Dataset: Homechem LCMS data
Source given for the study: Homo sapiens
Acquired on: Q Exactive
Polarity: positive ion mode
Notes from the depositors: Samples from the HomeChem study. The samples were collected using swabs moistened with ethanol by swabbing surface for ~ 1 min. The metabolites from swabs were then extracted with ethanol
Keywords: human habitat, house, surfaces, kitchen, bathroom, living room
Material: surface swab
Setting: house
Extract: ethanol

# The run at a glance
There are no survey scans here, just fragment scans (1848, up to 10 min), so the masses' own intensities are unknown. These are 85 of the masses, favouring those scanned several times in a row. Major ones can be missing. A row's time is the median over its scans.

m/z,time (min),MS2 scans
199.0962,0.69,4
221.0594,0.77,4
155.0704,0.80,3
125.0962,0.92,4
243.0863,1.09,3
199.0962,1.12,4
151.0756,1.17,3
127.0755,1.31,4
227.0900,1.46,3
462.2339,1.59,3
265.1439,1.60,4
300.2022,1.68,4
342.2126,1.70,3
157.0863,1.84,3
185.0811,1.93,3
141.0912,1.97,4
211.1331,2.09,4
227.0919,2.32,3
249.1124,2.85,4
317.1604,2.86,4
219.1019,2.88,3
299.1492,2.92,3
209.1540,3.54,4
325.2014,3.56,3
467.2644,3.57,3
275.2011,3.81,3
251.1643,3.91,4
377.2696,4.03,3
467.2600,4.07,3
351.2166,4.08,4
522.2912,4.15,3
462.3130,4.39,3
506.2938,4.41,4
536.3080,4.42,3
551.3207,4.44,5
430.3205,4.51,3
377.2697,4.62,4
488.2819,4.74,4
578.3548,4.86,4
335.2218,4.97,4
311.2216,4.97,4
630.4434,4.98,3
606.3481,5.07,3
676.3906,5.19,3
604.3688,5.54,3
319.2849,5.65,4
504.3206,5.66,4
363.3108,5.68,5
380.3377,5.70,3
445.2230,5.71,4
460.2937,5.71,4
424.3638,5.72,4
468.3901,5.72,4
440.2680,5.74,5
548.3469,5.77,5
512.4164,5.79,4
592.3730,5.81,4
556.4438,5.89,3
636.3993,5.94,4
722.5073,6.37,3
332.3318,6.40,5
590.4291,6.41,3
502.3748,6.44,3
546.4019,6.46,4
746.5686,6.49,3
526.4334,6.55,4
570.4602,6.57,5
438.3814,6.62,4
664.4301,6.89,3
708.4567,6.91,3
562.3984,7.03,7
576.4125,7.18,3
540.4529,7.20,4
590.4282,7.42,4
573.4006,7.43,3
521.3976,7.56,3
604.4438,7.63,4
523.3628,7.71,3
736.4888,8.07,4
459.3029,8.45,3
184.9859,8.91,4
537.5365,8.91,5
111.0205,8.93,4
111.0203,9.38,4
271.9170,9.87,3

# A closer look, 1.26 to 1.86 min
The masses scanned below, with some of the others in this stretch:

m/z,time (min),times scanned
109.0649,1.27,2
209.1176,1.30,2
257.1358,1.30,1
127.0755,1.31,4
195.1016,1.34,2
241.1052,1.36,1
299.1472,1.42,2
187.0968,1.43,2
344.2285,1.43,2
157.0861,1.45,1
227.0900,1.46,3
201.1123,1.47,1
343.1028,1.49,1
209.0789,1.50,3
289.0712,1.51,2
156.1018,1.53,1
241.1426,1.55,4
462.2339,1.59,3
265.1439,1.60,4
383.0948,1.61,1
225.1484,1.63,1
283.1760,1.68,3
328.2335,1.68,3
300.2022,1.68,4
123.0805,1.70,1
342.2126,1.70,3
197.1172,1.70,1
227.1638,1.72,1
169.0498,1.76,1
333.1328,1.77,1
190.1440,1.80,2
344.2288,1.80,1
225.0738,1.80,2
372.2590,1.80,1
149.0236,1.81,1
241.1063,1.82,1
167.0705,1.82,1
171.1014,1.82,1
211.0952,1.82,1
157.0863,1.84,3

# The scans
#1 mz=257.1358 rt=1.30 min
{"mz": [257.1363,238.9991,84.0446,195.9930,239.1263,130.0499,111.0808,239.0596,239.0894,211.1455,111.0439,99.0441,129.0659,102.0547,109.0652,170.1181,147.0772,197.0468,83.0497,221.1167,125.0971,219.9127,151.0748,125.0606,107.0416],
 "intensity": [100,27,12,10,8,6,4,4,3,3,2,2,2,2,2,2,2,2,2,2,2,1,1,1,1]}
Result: Precursor loses H2O to 239.1263. Ion formula probably C11H22NaO5+. This scan alone may not settle the call.

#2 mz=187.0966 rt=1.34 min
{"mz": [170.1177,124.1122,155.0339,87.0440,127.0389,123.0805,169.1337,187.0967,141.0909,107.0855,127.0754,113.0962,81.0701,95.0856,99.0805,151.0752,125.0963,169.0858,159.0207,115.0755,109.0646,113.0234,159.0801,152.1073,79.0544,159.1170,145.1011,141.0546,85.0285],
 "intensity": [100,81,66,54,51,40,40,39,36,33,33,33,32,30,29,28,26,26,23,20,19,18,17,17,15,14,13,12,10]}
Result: Precursor loses CH2O2 to 141.0909, C2H4O2 to 127.0754, CH2O2 + H2O to 123.0805, C2H2O3 to 113.0962. Likely formula C9H14O4 ([M+H]+, ion C9H15O4+).

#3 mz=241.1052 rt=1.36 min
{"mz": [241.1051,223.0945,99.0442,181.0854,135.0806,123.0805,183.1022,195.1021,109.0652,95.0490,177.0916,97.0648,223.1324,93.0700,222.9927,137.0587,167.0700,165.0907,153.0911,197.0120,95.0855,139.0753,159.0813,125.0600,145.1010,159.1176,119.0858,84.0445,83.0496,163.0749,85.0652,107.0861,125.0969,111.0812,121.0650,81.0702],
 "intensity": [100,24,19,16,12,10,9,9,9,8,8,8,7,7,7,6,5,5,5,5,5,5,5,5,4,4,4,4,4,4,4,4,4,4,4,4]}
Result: Composition C10H18NaO5+; not identified further. Another ion of the same compound would help confirm this.

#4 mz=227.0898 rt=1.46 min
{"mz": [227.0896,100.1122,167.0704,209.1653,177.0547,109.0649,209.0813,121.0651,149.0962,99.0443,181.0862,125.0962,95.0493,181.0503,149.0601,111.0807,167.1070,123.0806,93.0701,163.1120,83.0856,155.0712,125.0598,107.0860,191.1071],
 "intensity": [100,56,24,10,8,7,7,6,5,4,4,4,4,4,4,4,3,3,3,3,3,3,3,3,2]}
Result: Ion formula probably C9H16NaO5+. Another ion of the same compound would help confirm this.

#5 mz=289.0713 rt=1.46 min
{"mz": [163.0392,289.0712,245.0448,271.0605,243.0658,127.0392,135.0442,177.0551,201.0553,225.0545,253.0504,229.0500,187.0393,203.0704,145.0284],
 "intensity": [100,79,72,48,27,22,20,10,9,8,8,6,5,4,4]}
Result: Likely formula C15H12O6 ([M+H]+, ion C15H13O6+).

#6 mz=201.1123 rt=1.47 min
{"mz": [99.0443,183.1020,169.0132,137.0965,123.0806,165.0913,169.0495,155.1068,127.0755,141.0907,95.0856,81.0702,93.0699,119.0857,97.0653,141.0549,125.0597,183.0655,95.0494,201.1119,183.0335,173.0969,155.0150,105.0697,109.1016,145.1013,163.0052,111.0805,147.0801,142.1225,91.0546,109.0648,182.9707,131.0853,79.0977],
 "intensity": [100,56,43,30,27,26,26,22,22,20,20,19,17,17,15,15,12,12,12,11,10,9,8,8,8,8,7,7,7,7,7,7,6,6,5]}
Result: Precursor loses H2O to 183.1020, 2 H2O to 165.0913, CH2O2 to 155.1068, CH2O2 + H2O to 137.0965. Likely formula C10H16O4 ([M+H]+, ion C10H17O4+).
Ranked candidates for C10H16O4 [M+H]+:
- 6,9-dioxo-decanoic acid, CC(=O)CCC(=O)CCCCC(=O)O (0.31)
- something else (0.69)

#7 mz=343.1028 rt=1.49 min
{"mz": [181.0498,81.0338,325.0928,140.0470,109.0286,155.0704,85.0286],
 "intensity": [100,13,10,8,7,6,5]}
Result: Precursor loses C6H10O5 to 181.0498. [M+H-H2O]+ of C15H20O10; a weak lead is COc1cc(C(=O)OCC2OC(O)C(O)C(O)C2O)cc(OC)c1O or something close to it. Class: Tannins.

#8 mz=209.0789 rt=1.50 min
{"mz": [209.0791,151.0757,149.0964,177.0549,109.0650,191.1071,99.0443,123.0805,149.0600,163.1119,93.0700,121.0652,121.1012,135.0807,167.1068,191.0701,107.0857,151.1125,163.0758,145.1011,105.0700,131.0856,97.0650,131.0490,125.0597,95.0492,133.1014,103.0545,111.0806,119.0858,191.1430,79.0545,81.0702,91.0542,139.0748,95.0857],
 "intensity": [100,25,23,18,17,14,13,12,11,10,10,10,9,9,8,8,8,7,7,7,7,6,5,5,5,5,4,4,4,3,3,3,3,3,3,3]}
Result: Elutes with scan 2, and the two masses fit one molecule, C9H14O4, as [M+H]+ there and [M+Na]+ here. Without that clue: Low-mass fragments fit 123.0805 C8H11O+, 121.1012 C9H13+, 109.0650 C7H9O+, 99.0443 C5H7O2+, 93.0700 C7H9+.

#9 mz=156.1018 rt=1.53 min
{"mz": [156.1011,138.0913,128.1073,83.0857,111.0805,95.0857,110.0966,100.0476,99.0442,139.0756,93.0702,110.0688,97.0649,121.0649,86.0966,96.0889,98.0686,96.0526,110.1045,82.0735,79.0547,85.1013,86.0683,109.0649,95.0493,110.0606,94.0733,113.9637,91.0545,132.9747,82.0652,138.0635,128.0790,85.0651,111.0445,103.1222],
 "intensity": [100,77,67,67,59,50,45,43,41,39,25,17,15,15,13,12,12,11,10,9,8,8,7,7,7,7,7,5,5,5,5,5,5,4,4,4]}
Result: Fragments: 138.0913 C8H12NO+, 128.1073 C7H14NO+. Composition C8H14NO2+; not identified further.

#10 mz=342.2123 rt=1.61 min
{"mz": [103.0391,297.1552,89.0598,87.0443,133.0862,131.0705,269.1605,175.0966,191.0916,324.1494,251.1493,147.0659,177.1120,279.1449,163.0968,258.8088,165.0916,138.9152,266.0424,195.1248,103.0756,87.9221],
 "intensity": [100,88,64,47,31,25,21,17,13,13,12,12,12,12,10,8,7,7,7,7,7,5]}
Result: Precursor loses C2H7N to 297.1552, C3H9NO2 to 251.1493. [M+NH4]+ of C14H28O8; a weak lead is CCOC(=O)COCCOCCOCCOCCOCCO or something close to it.
Ranked candidates for C14H28O8 [M+NH4]+:
- CCOC(=O)COCCOCCOCCOCCOCCO (0.42)
- something else (0.58)

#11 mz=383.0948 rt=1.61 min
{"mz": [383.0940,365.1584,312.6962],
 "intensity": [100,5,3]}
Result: Ion formula probably C15H20NaO10+. This scan alone may not settle the call.

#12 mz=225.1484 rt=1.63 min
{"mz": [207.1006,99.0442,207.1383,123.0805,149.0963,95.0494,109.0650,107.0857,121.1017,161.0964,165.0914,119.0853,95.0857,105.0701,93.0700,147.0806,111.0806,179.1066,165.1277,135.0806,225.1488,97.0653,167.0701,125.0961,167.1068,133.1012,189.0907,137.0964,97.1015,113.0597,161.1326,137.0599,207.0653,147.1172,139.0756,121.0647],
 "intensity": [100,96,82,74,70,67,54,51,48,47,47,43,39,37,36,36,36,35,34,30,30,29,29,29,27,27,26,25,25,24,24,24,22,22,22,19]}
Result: Precursor loses H2O to 207.1383, C2H6O to 179.1066, C2H4O2 to 165.1277, CH2O2 + H2O to 161.1326. Likely formula C13H20O3 ([M+H]+, ion C13H21O3+).

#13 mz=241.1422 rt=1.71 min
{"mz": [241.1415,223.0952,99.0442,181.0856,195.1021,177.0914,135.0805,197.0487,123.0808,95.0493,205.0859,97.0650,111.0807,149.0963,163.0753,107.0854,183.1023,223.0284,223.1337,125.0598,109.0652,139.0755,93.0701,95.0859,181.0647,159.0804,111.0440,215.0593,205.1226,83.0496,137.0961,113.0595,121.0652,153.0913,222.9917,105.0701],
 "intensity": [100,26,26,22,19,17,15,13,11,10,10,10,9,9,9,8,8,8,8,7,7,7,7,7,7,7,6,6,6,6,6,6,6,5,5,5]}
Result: Low-mass fragments fit 135.0805 C9H11O+, 123.0808 C8H11O+, 99.0442 C5H7O2+, 97.0650 C6H9O+, 95.0493 C6H7O+.

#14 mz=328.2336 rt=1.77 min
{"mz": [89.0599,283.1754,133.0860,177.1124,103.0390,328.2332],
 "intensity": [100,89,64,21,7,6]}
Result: Precursor loses C2H7N to 283.1754. Assigned product ions: 283.1754 C12H27O7+, 133.0860 C6H13O3+, 89.0599 C4H9O2+. Tentatively CCOCCOCCOCCOCCOCCOCCO (C14H30O7, [M+NH4]+). Class: Organooxygen compounds.
Ranked candidates for C14H30O7 [M+NH4]+:
- CCOCCOCCOCCOCCOCCOCCO (0.63)
- something else (0.37)

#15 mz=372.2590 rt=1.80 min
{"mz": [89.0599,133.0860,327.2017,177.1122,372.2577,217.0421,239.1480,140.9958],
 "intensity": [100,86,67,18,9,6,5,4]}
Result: Precursor loses C2H7N to 327.2017. Likely formula C16H34O8 ([M+NH4]+, ion C16H38NO8+).

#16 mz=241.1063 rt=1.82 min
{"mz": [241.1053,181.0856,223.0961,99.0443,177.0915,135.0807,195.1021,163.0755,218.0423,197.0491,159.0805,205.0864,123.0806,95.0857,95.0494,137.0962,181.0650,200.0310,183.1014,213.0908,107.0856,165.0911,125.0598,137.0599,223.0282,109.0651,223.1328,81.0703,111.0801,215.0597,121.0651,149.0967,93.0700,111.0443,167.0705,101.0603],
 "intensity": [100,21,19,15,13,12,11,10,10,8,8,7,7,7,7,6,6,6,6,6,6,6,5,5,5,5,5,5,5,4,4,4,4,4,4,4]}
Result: Precursor loses H2O to 223.0961, C2H4O2 to 181.0856. Low-mass fragments fit 135.0807 C9H11O+, 123.0806 C8H11O+, 99.0443 C5H7O2+, 95.0857 C7H11+, 95.0494 C6H7O+.

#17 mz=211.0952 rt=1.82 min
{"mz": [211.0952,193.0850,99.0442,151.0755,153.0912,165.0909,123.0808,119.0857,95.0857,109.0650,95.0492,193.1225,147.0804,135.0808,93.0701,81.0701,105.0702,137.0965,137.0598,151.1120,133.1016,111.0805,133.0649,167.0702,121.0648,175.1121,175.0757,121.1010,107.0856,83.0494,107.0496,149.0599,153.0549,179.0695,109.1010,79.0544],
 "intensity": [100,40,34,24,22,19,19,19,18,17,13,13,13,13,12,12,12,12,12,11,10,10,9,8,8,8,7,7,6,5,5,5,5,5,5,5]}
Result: Precursor loses H2O to 193.0850, CH4O to 179.0695. Fragments: 153.0912 C9H13O2+, 151.0755 C9H11O2+, 99.0442 C5H7O2+. Likely formula C9H16O4 ([M+Na]+, ion C9H16NaO4+).
Ranked candidates for C9H16O4 [M+Na]+:
- Azelaic acid, O=C(O)CCCCCCCC(=O)O (0.30)
- Eucommiol, OCCC1C(CO)=C(CO)CC1O (0.05)
- something else (0.65)

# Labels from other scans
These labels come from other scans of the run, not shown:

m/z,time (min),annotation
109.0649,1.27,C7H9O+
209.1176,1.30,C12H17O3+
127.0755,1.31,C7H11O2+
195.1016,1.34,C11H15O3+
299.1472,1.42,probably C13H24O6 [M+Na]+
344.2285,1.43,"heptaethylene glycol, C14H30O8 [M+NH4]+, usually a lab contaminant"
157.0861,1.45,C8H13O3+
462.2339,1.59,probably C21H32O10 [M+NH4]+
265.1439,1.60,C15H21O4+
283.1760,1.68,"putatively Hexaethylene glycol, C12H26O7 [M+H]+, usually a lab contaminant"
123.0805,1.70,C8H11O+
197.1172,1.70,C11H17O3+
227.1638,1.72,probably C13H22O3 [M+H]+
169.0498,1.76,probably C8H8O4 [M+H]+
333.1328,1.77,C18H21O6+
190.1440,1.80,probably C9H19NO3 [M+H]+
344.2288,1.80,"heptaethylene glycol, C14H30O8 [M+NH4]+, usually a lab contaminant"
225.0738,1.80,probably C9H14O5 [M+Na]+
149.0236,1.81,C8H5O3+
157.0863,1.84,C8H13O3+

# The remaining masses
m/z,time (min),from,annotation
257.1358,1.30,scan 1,tentatively C11H22NaO5+
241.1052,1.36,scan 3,probably C10H18NaO5+
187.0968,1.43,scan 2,probably C9H14O4 [M+H]+
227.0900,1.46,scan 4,tentatively C9H16NaO5+
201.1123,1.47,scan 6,probably C10H16O4 [M+H]+
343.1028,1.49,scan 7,"tentatively COc1cc(C(=O)OCC2OC(O)C(O)C(O)C2O)cc(OC)c1O or an isomer, C15H20O10 [M+H-H2O]+"
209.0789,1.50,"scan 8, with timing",probably [M+Na]+ of the molecule that gives 187.0968 (C9H14O4)
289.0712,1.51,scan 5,probably C15H12O6 [M+H]+
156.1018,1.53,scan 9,C8H14NO2+
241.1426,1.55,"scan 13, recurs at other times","unlabelled (perhaps background, or a peak's tail)"
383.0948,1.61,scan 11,tentatively C15H20NaO10+
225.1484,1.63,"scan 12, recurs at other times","probably C13H20O3 [M+H]+ (perhaps background, or a peak's tail)"
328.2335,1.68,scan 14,"tentatively CCOCCOCCOCCOCCOCCOCCO, C14H30O7 [M+NH4]+, usually a lab contaminant"
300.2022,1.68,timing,"probably [M+NH4]+ of the molecule that gives 283.1760 (putatively Hexaethylene glycol), usually a lab contaminant"
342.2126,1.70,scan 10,"tentatively CCOC(=O)COCCOCCOCCOCCOCCO or an isomer, C14H28O8 [M+NH4]+, usually a lab contaminant"
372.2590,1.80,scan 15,probably C16H34O8 [M+NH4]+
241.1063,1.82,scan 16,unlabelled
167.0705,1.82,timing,probably [M+H-2H2O]+ of the molecule that gives 225.0738 (C9H14O5)
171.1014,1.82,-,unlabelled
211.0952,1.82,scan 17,probably C9H16O4 [M+Na]+

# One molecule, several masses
- At 1.43 min, 2 masses probably come from one molecule, C9H14O4: 187.0968 [M+H]+ and 209.0789 [M+Na]+.
- At 1.68 min, 2 masses probably come from one molecule, putatively Hexaethylene glycol (C12H26O7), usually a lab contaminant: 283.1760 [M+H]+ and 300.2022 [M+NH4]+.
- At 1.80 min, 2 masses probably come from one molecule, C9H14O5: 225.0738 [M+Na]+ and 167.0705 [M+H-2H2O]+.